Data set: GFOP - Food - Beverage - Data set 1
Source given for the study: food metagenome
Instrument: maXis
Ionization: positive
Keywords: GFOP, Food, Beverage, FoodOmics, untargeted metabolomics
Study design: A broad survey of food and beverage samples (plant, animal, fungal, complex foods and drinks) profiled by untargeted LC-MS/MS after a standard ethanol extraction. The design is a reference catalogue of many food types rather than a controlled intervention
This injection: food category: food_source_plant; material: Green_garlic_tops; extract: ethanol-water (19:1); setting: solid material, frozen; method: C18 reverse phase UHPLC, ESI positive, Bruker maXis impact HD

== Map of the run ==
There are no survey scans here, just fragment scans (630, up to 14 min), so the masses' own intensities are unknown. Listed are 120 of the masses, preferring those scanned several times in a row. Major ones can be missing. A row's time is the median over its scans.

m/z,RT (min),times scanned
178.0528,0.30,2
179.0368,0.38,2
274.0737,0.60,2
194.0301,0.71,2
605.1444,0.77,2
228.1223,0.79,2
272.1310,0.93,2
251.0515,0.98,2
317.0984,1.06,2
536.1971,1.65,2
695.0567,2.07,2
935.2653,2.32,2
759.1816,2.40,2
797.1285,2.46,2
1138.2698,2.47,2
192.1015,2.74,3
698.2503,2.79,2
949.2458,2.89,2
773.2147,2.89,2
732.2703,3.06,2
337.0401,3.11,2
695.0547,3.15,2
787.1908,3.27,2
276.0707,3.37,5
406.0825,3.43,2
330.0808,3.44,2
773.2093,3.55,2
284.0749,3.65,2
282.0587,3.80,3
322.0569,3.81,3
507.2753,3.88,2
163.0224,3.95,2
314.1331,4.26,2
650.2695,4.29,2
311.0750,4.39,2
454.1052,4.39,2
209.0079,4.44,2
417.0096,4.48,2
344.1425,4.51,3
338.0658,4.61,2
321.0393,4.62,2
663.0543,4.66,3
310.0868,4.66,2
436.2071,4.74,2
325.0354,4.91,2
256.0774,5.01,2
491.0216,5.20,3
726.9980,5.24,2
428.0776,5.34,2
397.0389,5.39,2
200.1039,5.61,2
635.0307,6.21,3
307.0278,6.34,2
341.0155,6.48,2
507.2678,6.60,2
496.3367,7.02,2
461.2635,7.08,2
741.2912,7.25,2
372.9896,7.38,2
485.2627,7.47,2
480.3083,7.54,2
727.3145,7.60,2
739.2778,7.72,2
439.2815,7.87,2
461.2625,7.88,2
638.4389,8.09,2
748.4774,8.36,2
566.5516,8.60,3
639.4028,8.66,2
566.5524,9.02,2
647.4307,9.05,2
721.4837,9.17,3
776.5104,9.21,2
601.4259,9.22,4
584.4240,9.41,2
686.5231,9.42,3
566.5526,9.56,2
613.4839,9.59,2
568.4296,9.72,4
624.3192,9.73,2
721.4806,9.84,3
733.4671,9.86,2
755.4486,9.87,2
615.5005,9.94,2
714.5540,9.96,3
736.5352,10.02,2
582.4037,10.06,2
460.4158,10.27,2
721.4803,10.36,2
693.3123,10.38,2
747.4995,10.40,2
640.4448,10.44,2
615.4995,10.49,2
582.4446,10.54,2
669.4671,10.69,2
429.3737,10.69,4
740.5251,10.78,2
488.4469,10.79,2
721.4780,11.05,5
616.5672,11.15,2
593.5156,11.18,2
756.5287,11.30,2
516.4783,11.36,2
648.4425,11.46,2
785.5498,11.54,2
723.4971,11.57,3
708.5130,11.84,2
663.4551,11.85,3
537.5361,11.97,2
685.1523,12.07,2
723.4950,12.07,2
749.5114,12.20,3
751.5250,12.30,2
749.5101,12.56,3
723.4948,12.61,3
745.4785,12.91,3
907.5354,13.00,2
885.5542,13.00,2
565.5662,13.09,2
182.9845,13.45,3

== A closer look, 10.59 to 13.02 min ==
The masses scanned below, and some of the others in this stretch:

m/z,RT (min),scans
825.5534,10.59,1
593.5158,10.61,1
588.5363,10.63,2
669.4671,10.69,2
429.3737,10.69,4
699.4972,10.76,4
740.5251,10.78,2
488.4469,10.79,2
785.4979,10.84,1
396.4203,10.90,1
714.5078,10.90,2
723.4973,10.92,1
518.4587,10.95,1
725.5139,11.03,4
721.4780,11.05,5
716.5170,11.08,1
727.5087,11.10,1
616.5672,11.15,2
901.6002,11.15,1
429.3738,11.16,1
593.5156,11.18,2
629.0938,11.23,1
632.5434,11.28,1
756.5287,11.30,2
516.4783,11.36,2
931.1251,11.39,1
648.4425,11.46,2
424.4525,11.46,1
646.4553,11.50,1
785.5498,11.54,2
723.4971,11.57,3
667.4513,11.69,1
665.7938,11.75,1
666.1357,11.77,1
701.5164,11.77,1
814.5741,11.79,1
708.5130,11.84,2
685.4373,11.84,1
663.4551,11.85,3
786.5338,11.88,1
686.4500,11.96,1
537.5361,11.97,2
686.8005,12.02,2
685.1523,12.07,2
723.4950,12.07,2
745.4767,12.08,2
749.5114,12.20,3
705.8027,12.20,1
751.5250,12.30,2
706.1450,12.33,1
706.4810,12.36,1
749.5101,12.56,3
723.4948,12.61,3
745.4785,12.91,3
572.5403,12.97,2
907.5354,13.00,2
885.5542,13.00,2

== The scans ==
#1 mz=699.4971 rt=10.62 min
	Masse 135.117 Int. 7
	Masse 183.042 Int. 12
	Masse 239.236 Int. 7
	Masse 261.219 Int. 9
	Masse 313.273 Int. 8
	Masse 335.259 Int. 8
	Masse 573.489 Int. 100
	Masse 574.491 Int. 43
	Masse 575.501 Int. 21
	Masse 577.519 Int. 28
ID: Likely CCC=CCC=CCC=CCCCCCCCC(=O)OC(COC(=O)CCCCCCCCCCCCCCC)COP(=O)(O)OCC or a close isomer (C39H71O8P, [M+H]+). Confidence 0.89.
Peaks: m/z 577.519 C37H69O4+ | m/z 575.501 C37H67O4+ | m/z 573.489 C37H65O4+ | m/z 335.259 C21H35O3+ | m/z 313.273 C19H37O3+ | m/z 261.219 C18H29O+ | m/z 239.236 C16H31O+ | m/z 135.117 C10H15+
Chance of each structure for C39H71O8P [M+H]+: CCC=CCC=CCC=CCCCCCCCC(=O)OC(COC(=O)CCCCCCCCCCCCCCC)COP(=O)(O)OCC, p=0.31 | other, p=0.69

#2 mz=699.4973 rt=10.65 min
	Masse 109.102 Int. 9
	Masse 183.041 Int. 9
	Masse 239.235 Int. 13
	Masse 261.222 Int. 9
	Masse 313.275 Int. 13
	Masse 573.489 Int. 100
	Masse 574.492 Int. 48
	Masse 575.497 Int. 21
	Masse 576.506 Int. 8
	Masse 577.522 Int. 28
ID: Likely CCC=CCC=CCC=CCCCCCCCC(=O)OC(COC(=O)CCCCCCCCCCCCCCC)COP(=O)(O)OCC or a close isomer (C39H71O8P, [M+H]+). Confidence 0.90. Class: Glycerophospholipids.
Peaks: m/z 577.522 C37H69O4+ | m/z 573.489 C37H65O4+ | m/z 313.275 C19H37O3+ | m/z 261.222 C18H29O+ | m/z 239.235 C16H31O+ | m/z 183.041 C5H12O5P+ | m/z 109.102 C8H13+
Chance of each structure for C39H71O8P [M+H]+: CCC=CCC=CCC=CCCCCCCCC(=O)OC(COC(=O)CCCCCCCCCCCCCCC)COP(=O)(O)OCC, p=0.32 | other, p=0.68

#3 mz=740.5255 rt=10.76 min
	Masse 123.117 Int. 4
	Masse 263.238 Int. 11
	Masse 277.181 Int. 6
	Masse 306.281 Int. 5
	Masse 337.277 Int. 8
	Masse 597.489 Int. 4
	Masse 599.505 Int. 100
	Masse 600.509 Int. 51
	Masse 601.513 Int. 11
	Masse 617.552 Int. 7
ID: C41H75NO8P+; most likely C41H74NO8P as [M+H]+. No structure assigned. Confidence 0.98. Class: Glycerophospholipids.
Peaks: m/z 617.552 C40H73O4+ | m/z 600.509 C35H71NO4P+ | m/z 599.505 C39H67O4+ | m/z 306.281 C20H36NO+ | m/z 277.181 C17H25O3+ | m/z 263.238 C18H31O+

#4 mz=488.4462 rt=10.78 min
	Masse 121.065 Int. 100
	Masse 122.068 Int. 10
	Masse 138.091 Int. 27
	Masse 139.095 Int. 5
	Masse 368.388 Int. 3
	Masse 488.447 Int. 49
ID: Tentatively N-Tetracosanoyltyramine, CCCCCCCCCCCCCCCCCCCCCCCC(=O)NCCc1ccc(O)cc1 or a related isomer (C32H57NO2, [M+H]+). Confidence 0.68. Class: Phenols.
Peaks: m/z 488.447 C32H58NO2+ (precursor) | m/z 138.091 C8H12NO+ | m/z 121.065 C8H9O+

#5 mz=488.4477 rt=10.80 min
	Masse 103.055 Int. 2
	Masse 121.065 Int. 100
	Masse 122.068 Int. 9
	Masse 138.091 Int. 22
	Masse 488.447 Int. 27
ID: Tentatively N-Tetracosanoyltyramine, CCCCCCCCCCCCCCCCCCCCCCCC(=O)NCCc1ccc(O)cc1 or a related isomer (C32H57NO2, [M+H]+). Confidence 0.68. Class: Phenols.
Peaks: m/z 488.447 C32H58NO2+ (precursor) | m/z 138.091 C8H12NO+ | m/z 121.065 C8H9O+

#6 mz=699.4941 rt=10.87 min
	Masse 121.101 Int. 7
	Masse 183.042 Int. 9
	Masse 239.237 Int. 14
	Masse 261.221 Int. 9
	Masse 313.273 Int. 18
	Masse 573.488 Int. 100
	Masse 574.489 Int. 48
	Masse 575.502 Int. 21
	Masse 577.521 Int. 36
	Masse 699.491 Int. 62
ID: Likely CCC=CCC=CCC=CCCCCCCCC(=O)OC(COC(=O)CCCCCCCCCCCCCCC)COP(=O)(O)OCC or a close isomer (C39H71O8P, [M+H]+). Confidence 0.89. Class: Glycerophospholipids.
Peaks: m/z 699.491 C39H72O8P+ (precursor) | m/z 577.521 C37H69O4+ | m/z 575.502 C37H67O4+ | m/z 573.488 C37H65O4+ | m/z 313.273 C19H37O3+ | m/z 261.221 C18H29O+ | m/z 239.237 C16H31O+ | m/z 121.101 C9H13+
Chance of each structure for C39H71O8P [M+H]+: CCC=CCC=CCC=CCCCCCCCC(=O)OC(COC(=O)CCCCCCCCCCCCCCC)COP(=O)(O)OCC, p=0.32 | other, p=0.68

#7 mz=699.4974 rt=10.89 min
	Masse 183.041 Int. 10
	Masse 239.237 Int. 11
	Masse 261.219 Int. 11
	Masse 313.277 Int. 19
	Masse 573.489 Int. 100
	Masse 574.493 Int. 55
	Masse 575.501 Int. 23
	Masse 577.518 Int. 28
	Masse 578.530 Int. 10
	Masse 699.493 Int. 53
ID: Likely CCC=CCC=CCC=CCCCCCCCC(=O)OC(COC(=O)CCCCCCCCCCCCCCC)COP(=O)(O)OCC or a close isomer (C39H71O8P, [M+H]+). Confidence 0.89. Class: Glycerophospholipids.
Peaks: m/z 699.493 C39H72O8P+ (precursor) | m/z 577.518 C37H69O4+ | m/z 575.501 C37H67O4+ | m/z 573.489 C37H65O4+ | m/z 313.277 C19H37O3+ | m/z 261.219 C18H29O+ | m/z 239.237 C16H31O+ | m/z 183.041 C5H12O5P+
Chance of each structure for C39H71O8P [M+H]+: CCC=CCC=CCC=CCCCCCCCC(=O)OC(COC(=O)CCCCCCCCCCCCCCC)COP(=O)(O)OCC, p=0.31 | other, p=0.69

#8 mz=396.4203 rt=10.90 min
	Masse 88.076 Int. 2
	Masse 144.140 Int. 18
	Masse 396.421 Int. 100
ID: The ion is C26H54NO+. This scan alone may not settle the call.

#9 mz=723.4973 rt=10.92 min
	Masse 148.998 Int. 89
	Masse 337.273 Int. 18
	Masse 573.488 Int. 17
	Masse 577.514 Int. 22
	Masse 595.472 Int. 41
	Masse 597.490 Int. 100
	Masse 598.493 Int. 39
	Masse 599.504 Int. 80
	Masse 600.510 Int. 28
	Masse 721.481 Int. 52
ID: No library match. Formula candidates: C41H72O8P+, score 0.24.

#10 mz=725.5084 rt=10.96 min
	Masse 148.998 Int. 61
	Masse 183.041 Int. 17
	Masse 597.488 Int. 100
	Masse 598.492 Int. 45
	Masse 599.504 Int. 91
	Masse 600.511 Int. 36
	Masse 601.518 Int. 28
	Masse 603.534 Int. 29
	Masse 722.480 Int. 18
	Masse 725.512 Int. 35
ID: C41H74O8P+; most likely C41H73O8P as [M+H]+. No structure assigned. Confidence 0.84.
Peaks: m/z 725.512 C41H74O8P+ (precursor) | m/z 603.534 C39H71O4+ | m/z 601.518 C39H69O4+ | m/z 599.504 C39H67O4+ | m/z 183.041 C5H12O5P+ | m/z 148.998 C4H6O4P+

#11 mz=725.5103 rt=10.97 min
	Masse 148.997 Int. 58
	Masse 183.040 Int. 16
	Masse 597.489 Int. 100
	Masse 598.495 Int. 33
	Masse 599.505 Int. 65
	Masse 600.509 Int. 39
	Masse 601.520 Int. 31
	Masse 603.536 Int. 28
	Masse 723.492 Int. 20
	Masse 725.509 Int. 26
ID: C41H74O8P+; most likely C41H73O8P as [M+H]+. No structure assigned. Confidence 0.85.
Peaks: m/z 725.509 C41H74O8P+ (precursor) | m/z 603.536 C39H71O4+ | m/z 601.520 C39H69O4+ | m/z 599.505 C39H67O4+ | m/z 183.040 C5H12O5P+

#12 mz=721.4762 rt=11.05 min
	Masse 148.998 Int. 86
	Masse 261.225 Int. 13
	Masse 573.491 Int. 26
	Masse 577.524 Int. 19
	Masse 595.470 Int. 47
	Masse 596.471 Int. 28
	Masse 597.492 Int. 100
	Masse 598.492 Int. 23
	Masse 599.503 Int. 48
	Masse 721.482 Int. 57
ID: The ion is C39H71NaO8P+. Confidence 0.93. Class: Glycerophospholipids.
Peaks: m/z 721.482 C39H71NaO8P+ (precursor) | m/z 599.503 C37H68NaO4+ | m/z 577.524 C37H69O4+ | m/z 573.491 C37H65O4+

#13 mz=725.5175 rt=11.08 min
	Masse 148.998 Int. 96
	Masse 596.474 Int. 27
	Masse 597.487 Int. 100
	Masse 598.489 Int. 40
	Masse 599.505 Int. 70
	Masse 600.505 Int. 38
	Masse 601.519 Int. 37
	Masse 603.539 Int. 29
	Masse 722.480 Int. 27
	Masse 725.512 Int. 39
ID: Best ion formula, uncertain: C41H74O8P+. This scan alone may not settle the call. Confidence 0.62.
Peaks: m/z 725.512 C41H74O8P+ (precursor) | m/z 603.539 C39H71O4+ | m/z 601.519 C39H69O4+ | m/z 599.505 C39H67O4+ | m/z 148.998 C4H6O4P+
Chance of each structure for C41H73O8P [M+H]+: CCCCCC=CCC=CCCCCCCCC(=O)OCC(COP(=O)(O)OCC)OC(=O)CCCCCCCC=CCC=CCCCCC, p=0.25 | CCC=CCC=CCC=CCCCCCCCCCC(=O)OC(COC(=O)CCCCCCCC=CCCCCCC)COP(=O)(O)OCC, p=0.05 | other, p=0.70

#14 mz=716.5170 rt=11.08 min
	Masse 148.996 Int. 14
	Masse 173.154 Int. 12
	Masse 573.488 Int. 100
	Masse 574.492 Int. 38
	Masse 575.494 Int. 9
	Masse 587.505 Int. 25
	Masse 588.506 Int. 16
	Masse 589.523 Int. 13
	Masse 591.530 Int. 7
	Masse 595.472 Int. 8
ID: Likely the lipid PE 34:2 (C39H74NO8P, [M+H]+). Confidence 0.74.
Peaks: m/z 595.472 C32H68O7P+ | m/z 589.523 C38H69O4+ | m/z 588.506 C34H71NO4P+ | m/z 587.505 C38H67O4+ | m/z 573.488 C37H65O4+ | m/z 173.154 C10H21O2+

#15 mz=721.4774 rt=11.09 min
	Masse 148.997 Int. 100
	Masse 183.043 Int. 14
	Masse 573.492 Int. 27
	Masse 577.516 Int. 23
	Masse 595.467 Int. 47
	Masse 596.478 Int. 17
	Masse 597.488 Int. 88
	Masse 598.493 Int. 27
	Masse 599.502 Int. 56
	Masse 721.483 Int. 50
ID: CCC=CCC=CCC=CCCCCCCCC(=O)OC(COC(=O)CCCCCCCCCCCCCCC)COP(=O)(O)OCC or a close isomer (C39H71O8P, [M+Na]+). Confidence 0.90. Class: Glycerophospholipids.
Peaks: m/z 721.483 C39H71NaO8P+ (precursor) | m/z 599.502 C37H68NaO4+ | m/z 597.488 C37H66NaO4+ | m/z 148.997 C2H7NaO4P+
Chance of each structure for C39H71O8P [M+Na]+: CCC=CCC=CCC=CCCCCCCCC(=O)OC(COC(=O)CCCCCCCCCCCCCCC)COP(=O)(O)OCC, p=0.27 | CCCC=CCC=CCCCCCCCC(=O)OC(COC(=O)CCCCCCCC=CCCCCCCCC)COP(=O)(O)OCC, p=0.04 | CCC=CCC=CCC=CCCCCCCCCCC(=O)OC(COC(=O)CCCCCCCCCCCCC)COP(=O)(O)OCC, p=0.03 | other, p=0.66

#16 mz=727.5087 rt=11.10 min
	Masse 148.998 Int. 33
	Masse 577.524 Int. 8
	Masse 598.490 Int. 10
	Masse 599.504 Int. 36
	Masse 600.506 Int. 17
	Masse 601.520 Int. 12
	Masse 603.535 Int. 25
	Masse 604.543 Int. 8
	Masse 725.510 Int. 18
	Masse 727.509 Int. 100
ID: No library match. Formula: undetermined.

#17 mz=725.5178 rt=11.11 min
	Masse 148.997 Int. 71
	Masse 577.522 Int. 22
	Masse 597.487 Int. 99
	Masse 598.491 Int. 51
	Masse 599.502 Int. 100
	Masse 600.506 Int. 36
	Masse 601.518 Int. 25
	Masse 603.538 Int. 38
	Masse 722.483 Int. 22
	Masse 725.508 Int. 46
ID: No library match. Formula: undetermined.

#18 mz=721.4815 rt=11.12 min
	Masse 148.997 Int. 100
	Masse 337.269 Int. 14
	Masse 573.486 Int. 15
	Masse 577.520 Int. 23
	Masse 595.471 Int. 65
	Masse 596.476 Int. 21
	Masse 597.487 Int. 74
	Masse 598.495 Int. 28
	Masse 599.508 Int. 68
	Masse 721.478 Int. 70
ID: CCC=CCC=CCC=CCCCCCCCC(=O)OC(COC(=O)CCCCCCCCCCCCCCC)COP(=O)(O)OCC or a close isomer (C39H71O8P, [M+Na]+). Confidence 0.91. Class: Glycerophospholipids.
Peaks: m/z 721.478 C39H71NaO8P+ (precursor) | m/z 597.487 C37H66NaO4+ | m/z 148.997 C2H7NaO4P+
Chance of each structure for C39H71O8P [M+Na]+: CCC=CCC=CCC=CCCCCCCCC(=O)OC(COC(=O)CCCCCCCCCCCCCCC)COP(=O)(O)OCC, p=0.28 | CCCC=CCC=CCCCCCCCC(=O)OC(COC(=O)CCCCCCCC=CCCCCCCCC)COP(=O)(O)OCC, p=0.04 | CCC=CCC=CCC=CCCCCCCCCCC(=O)OC(COC(=O)CCCCCCCCCCCCC)COP(=O)(O)OCC, p=0.03 | other, p=0.65

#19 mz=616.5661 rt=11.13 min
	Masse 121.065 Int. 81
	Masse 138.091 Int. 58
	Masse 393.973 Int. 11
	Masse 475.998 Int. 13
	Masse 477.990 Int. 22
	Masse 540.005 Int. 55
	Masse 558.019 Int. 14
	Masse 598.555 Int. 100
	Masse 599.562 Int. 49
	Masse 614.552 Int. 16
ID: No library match. Formula candidates: C40H74NO3+, score 0.82. Top candidate: [M+H]+ of C40H73NO3. Under C40H74NO3+: peaks explained: 598.555 C40H72NO2+, 138.091 C8H12NO+, 121.065 C8H9O+. Neutral losses: H2O to 598.555.

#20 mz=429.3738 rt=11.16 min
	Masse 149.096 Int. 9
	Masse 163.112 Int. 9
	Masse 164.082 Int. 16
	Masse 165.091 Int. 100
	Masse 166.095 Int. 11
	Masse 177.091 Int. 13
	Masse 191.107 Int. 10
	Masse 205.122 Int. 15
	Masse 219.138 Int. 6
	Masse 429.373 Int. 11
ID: C29H49O2+; most likely C29H48O2 as [M+H]+. No structure assigned. Confidence 0.74. Class: Prenol lipids.
Peaks: m/z 429.373 C29H49O2+ (precursor) | m/z 219.138 C14H19O2+ | m/z 205.122 C13H17O2+ | m/z 191.107 C12H15O2+ | m/z 177.091 C11H13O2+ | m/z 165.091 C10H13O2+ | m/z 163.112 C11H15O+ | m/z 149.096 C10H13O+

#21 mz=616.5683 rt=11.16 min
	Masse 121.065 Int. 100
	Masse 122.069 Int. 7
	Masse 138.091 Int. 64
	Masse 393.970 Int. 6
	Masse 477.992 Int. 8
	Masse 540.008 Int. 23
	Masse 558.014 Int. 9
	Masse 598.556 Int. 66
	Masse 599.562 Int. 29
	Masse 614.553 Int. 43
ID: Ion C40H74NO3+; neutral C40H73NO3, RDBE 5; structure open.
Peaks: m/z 598.556 C40H72NO2+ loss of H2O | m/z 138.091 C8H12NO+ | m/z 121.065 C8H9O+

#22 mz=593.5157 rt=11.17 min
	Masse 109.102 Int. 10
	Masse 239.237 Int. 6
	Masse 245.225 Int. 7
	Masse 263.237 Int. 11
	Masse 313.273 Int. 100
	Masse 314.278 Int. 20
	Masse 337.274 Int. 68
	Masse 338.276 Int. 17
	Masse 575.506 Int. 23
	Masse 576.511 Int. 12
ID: Best ion formula, uncertain: C37H69O5+.
Peaks: m/z 575.506 C37H67O4+ loss of H2O | m/z 337.274 C21H37O3+ | m/z 313.273 C19H37O3+ | m/z 263.237 C18H31O+ | m/z 245.225 C18H29+ | m/z 239.237 C16H31O+ | m/z 109.102 C8H13+

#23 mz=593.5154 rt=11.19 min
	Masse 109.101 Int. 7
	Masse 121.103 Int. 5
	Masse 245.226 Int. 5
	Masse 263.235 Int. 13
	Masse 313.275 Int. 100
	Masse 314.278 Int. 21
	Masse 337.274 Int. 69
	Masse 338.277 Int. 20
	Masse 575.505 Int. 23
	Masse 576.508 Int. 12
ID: Best ion formula, uncertain: C37H69O5+.
Peaks: m/z 575.505 C37H67O4+ loss of H2O | m/z 337.274 C21H37O3+ | m/z 313.275 C19H37O3+ | m/z 263.235 C18H31O+ | m/z 245.226 C18H29+ | m/z 121.103 C9H13+ | m/z 109.101 C8H13+

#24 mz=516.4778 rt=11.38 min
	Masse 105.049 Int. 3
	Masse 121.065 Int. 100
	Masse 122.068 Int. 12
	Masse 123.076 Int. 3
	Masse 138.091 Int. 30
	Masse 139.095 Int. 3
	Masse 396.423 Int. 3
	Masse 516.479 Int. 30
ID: Tentatively N-[2-(4-hydroxyphenyl)ethyl]hexacosanamide, CCCCCCCCCCCCCCCCCCCCCCCCCC(=O)NCCc1ccc(O)cc1 or a related isomer (C34H61NO2, [M+H]+). Confidence 0.57. Class: Phenols.
Peaks: m/z 516.479 C34H62NO2+ (precursor) | m/z 138.091 C8H12NO+ | m/z 121.065 C8H9O+

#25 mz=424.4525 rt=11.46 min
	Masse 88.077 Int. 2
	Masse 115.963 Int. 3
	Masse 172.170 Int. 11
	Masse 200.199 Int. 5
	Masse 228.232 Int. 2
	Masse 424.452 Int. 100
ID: Tentatively N-octadecyldecanamide, CCCCCCCCCCCCCCCCCCNC(=O)CCCCCCCCC or a related isomer (C28H57NO, [M+H]+). Confidence 0.51.
Peaks: m/z 424.452 C28H58NO+ (precursor) | m/z 228.232 C14H30NO+ | m/z 200.199 C12H26NO+ | m/z 172.170 C10H22NO+
Chance of each structure for C28H57NO [M+H]+: N-octadecyldecanamide, CCCCCCCCCCCCCCCCCCNC(=O)CCCCCCCCC, p=0.38 | N-hexadecyldodecanamide, CCCCCCCCCCCCCCCCNC(=O)CCCCCCCCCCC, p=0.15 | N-tetradecyltetradecanamide, CCCCCCCCCCCCCCNC(=O)CCCCCCCCCCCCC, p=0.13 | 7,7-dimethyl-N-octadecyloctanamide, CCCCCCCCCCCCCCCCCCNC(=O)CCCCCC(C)(C)C, p=0.05 | other, p=0.29

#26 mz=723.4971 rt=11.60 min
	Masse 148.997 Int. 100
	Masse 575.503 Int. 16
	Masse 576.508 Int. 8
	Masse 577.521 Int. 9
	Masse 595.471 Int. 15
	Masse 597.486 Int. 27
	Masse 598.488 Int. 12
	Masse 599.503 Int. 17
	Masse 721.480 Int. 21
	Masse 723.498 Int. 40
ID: Tentatively CCCCCC=CCC=CCCCCCCCC(=O)OCC(COP(=O)(O)OCC)OC(=O)CCCCCCCCCCCCCCC or a related isomer (C39H73O8P, [M+Na]+). Confidence 0.52. Class: Glycerophospholipids.
Peaks: m/z 723.498 C39H73NaO8P+ (precursor) | m/z 599.503 C37H68NaO4+ | m/z 148.997 C2H7NaO4P+

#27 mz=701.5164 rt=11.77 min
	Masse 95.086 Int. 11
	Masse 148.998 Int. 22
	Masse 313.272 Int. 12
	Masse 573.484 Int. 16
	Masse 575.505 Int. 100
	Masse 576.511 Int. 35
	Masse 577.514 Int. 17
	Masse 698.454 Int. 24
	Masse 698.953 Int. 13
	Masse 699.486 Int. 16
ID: Tentatively 1-palmitoyl-2-linoleoyl-glycero-3-phosphoethanol, CCCCCC=CCC=CCCCCCCCC(=O)OC(COC(=O)CCCCCCCCCCCCCCC)COP(=O)(O)OCC or a related isomer (C39H73O8P, [M+H]+). Confidence 0.57. Class: Glycerophospholipids.
Peaks: m/z 575.505 C37H67O4+ | m/z 313.272 C19H37O3+ | m/z 148.998 C4H6O4P+ | m/z 95.086 C7H11+

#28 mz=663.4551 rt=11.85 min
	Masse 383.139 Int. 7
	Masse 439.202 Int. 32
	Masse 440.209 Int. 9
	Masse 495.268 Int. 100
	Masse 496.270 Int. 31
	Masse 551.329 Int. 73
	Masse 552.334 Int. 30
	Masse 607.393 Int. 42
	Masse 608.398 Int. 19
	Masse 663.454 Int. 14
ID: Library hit: Tris(2,4-di-tert-butylphenyl)phosphate; C42H63O4P; [M+H]+; c1(OP(=O)(Oc2ccc(C(C)(C)C)cc2C(C)(C)C)Oc2ccc(C(C)(C)C)cc2C(C)(C)C)ccc(C(C)(C)C)cc1C(C)(C)C.
Peaks: m/z 663.454 C42H64O4P+ (precursor) | m/z 607.393 C38H56O4P+ loss of C4H8 | m/z 551.329 C34H48O4P+ | m/z 495.268 C30H40O4P+ | m/z 439.202 C26H32O4P+ | m/z 383.139 C22H24O4P+

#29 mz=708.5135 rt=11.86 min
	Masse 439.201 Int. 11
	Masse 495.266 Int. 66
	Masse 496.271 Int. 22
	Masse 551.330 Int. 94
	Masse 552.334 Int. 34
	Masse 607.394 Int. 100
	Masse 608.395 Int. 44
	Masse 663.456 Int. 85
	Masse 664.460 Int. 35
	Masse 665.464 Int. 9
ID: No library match. Formula candidates: C37H75NO9P+, score 0.22. Neutral losses: C2H7N to 663.456.

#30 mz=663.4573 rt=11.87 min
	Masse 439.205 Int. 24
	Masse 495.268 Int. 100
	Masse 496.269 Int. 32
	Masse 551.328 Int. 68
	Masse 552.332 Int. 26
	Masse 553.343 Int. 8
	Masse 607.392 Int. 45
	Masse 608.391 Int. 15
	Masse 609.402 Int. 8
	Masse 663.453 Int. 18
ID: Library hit: Tris(2,4-di-tert-butylphenyl)phosphate; C42H63O4P; [M+H]+; CC(C)(C)c1ccc(OP(=O)(Oc2ccc(C(C)(C)C)cc2C(C)(C)C)Oc2ccc(C(C)(C)C)cc2C(C)(C)C)c(C(C)(C)C)c1. No standard was run, so an isomer is possible. (Organic acids and derivatives > Organic phosphoric acids and derivatives).
Peaks: m/z 663.453 C42H64O4P+ (precursor) | m/z 609.402 C38H58O4P+ loss of C4H6 | m/z 607.392 C38H56O4P+ loss of C4H8 | m/z 551.328 C34H48O4P+ | m/z 495.268 C30H40O4P+ | m/z 439.205 C26H32O4P+

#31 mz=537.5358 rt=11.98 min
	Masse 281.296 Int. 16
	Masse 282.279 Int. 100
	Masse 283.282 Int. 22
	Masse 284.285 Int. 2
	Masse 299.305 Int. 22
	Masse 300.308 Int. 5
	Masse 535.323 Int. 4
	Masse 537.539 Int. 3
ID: Tentatively N-[2-(hexadecanoylamino)ethyl]hexadecanamide, CCCCCCCCCCCCCCCC(=O)NCCNC(=O)CCCCCCCCCCCCCCC or a related isomer (C34H68N2O2, [M+H]+). Confidence 0.68. Class: Fatty Acyls.
Peaks: m/z 537.539 C34H69N2O2+ (precursor) | m/z 299.305 C18H39N2O+ | m/z 282.279 C18H36NO+ | m/z 281.296 C18H37N2+

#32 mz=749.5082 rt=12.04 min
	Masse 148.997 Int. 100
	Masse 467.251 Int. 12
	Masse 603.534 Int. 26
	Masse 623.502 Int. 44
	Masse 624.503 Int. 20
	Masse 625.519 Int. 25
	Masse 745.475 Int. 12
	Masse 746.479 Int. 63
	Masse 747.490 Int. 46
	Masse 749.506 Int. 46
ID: C41H75NaO8P+; most likely C41H75O8P as [M+Na]+. No structure assigned. Confidence 0.94. Class: Glycerophospholipids.
Peaks: m/z 749.506 C41H75NaO8P+ (precursor) | m/z 625.519 C39H70NaO4+ | m/z 148.997 C2H7NaO4P+

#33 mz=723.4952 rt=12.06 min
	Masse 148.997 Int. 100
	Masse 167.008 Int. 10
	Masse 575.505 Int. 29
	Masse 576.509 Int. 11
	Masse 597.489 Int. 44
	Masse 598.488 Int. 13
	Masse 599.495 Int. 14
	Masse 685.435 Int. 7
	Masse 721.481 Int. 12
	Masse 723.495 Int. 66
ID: Tentatively CCCCCC=CCC=CCCCCCCCC(=O)OCC(COP(=O)(O)OCC)OC(=O)CCCCCCCCCCCCCCC or a related isomer (C39H73O8P, [M+Na]+). Confidence 0.53. Class: Glycerophospholipids.
Peaks: m/z 723.495 C39H73NaO8P+ (precursor) | m/z 148.997 C2H7NaO4P+

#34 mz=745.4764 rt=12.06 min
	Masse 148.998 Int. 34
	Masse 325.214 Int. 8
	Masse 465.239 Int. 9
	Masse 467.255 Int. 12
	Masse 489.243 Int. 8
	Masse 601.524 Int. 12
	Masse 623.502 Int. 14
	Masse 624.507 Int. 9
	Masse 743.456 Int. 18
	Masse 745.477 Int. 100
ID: Comes out with scan 33, and together they fit one molecule, C39H73O8P, as [M+Na]+ there and [M+2Na-H]+ here. Without that clue: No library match. Formula candidates: C43H70O8P+, score 0.19.

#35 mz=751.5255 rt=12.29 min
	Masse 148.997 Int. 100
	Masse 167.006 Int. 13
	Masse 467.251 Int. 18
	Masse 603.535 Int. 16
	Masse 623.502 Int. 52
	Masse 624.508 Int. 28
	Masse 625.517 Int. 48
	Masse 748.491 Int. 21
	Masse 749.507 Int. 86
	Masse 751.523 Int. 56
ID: C41H77NaO8P+; most likely C41H77O8P as [M+Na]+. No structure assigned. Confidence 0.97. Class: Glycerophospholipids.
Peaks: m/z 751.523 C41H77NaO8P+ (precursor) | m/z 467.251 C23H41NaO6P+ | m/z 148.997 C2H7NaO4P+

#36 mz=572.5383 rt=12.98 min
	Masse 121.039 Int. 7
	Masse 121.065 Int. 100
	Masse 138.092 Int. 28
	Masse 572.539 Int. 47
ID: Likely N-[2-(4-hydroxyphenyl)ethyl]triacontanamide, CCCCCCCCCCCCCCCCCCCCCCCCCCCCCC(=O)NCCc1ccc(O)cc1 or a close isomer (C38H69NO2, [M+H]+). Confidence 0.75. Class: Phenols.
Peaks: m/z 572.539 C38H70NO2+ (precursor) | m/z 138.092 C8H12NO+ | m/z 121.065 C8H9O+
Chance of each structure for C38H69NO2 [M+H]+: CCCCCCCCCCCCCCCCCCCCCCCCCCCCCC(=O)NCCc1ccccc1O (in silico), p=0.11 | N-[2-(4-hydroxyphenyl)ethyl]triacontanamide, CCCCCCCCCCCCCCCCCCCCCCCCCCCCCC(=O)NCCc1ccc(O)cc1, p=0.11 | CCCCCCCCCCCCCCCCCCCCCCCCCCCCCC(=O)NCCc1cccc(O)c1 (in silico), p=0.06 | other, p=0.72

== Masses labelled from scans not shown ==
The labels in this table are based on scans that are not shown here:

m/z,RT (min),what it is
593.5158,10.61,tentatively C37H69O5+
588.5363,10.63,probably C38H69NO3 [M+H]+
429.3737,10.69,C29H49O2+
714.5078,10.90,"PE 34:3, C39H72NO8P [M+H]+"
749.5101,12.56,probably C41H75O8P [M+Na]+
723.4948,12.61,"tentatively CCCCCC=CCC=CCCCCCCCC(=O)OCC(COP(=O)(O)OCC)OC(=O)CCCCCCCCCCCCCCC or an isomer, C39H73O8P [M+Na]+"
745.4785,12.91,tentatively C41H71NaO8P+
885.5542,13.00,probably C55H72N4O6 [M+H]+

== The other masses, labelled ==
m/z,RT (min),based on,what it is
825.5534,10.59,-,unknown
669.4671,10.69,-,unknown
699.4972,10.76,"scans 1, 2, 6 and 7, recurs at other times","likely CCC=CCC=CCC=CCCCCCCCC(=O)OC(COC(=O)CCCCCCCCCCCCCCC)COP(=O)(O)OCC or an isomer, C39H71O8P [M+H]+ (perhaps background, or a peak's tail)"
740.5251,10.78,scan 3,probably C41H74NO8P [M+H]+
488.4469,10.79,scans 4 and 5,"tentatively N-Tetracosanoyltyramine or an isomer, C32H57NO2 [M+H]+"
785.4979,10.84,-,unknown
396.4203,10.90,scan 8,probably C26H54NO+
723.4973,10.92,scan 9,unknown
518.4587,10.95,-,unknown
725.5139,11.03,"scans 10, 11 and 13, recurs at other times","probably C41H73O8P [M+H]+ (perhaps background, or a peak's tail)"
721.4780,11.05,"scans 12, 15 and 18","CCC=CCC=CCC=CCCCCCCCC(=O)OC(COC(=O)CCCCCCCCCCCCCCC)COP(=O)(O)OCC or an isomer, C39H71O8P [M+Na]+"
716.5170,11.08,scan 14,"likely PE 34:2, C39H74NO8P [M+H]+"
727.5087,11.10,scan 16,unknown
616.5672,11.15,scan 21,C40H74NO3+
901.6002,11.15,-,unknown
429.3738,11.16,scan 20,probably C29H48O2 [M+H]+
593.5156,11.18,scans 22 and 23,tentatively C37H69O5+
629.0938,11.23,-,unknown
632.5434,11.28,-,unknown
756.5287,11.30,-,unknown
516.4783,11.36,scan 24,"tentatively N-[2-(4-hydroxyphenyl)ethyl]hexacosanamide or an isomer, C34H61NO2 [M+H]+"
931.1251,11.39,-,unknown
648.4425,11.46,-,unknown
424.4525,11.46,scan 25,"tentatively N-octadecyldecanamide or an isomer, C28H57NO [M+H]+, usually a lab contaminant"
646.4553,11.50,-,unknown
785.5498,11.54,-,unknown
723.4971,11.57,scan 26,"tentatively CCCCCC=CCC=CCCCCCCCC(=O)OCC(COP(=O)(O)OCC)OC(=O)CCCCCCCCCCCCCCC or an isomer, C39H73O8P [M+Na]+"
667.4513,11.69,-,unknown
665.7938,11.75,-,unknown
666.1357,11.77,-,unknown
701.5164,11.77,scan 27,"tentatively 1-palmitoyl-2-linoleoyl-glycero-3-phosphoethanol or an isomer, C39H73O8P [M+H]+"
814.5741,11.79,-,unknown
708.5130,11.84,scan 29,unknown
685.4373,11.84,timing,"probably [M+Na]+ of the molecule that gives 663.4551 (putatively Tris(2,4-di-tert-butylphenyl)phosphate), usually a lab contaminant"
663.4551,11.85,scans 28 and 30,"putatively Tris(2,4-di-tert-butylphenyl)phosphate, C42H63O4P [M+H]+, usually a lab contaminant"
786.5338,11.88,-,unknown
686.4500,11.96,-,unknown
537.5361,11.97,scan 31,"tentatively N-[2-(hexadecanoylamino)ethyl]hexadecanamide or an isomer, C34H68N2O2 [M+H]+, usually a lab contaminant"
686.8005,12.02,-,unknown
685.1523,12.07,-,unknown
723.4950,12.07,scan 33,"tentatively CCCCCC=CCC=CCCCCCCCC(=O)OCC(COP(=O)(O)OCC)OC(=O)CCCCCCCCCCCCCCC or an isomer, C39H73O8P [M+Na]+"
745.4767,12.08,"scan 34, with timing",probably [M+2Na-H]+ of the molecule that gives 723.4950 (C39H73O8P)
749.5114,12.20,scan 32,probably C41H75O8P [M+Na]+
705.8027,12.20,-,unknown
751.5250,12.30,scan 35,probably C41H77O8P [M+Na]+
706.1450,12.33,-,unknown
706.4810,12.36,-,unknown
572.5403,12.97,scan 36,"likely N-[2-(4-hydroxyphenyl)ethyl]triacontanamide or an isomer, C38H69NO2 [M+H]+"
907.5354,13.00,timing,probably [M+Na]+ of the molecule that gives 885.5542 (C55H72N4O6)

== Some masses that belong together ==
- At 11.85 min, 2 masses probably come from one molecule, putatively Tris(2,4-di-tert-butylphenyl)phosphate (C42H63O4P), usually a lab contaminant: 663.4551 [M+H]+ and 685.4373 [M+Na]+.
- At 12.07 min, 2 masses probably come from one molecule, tentatively CCCCCC=CCC=CCCCCCCCC(=O)OCC(COP(=O)(O)OCC)OC(=O)CCCCCCCCCCCCCCC or an isomer (C39H73O8P): 723.4950 [M+Na]+ and 745.4767 [M+2Na-H]+.
- At 13.00 min, 2 masses probably come from one molecule, C55H72N4O6: 885.5542 [M+H]+ and 907.5354 [M+Na]+.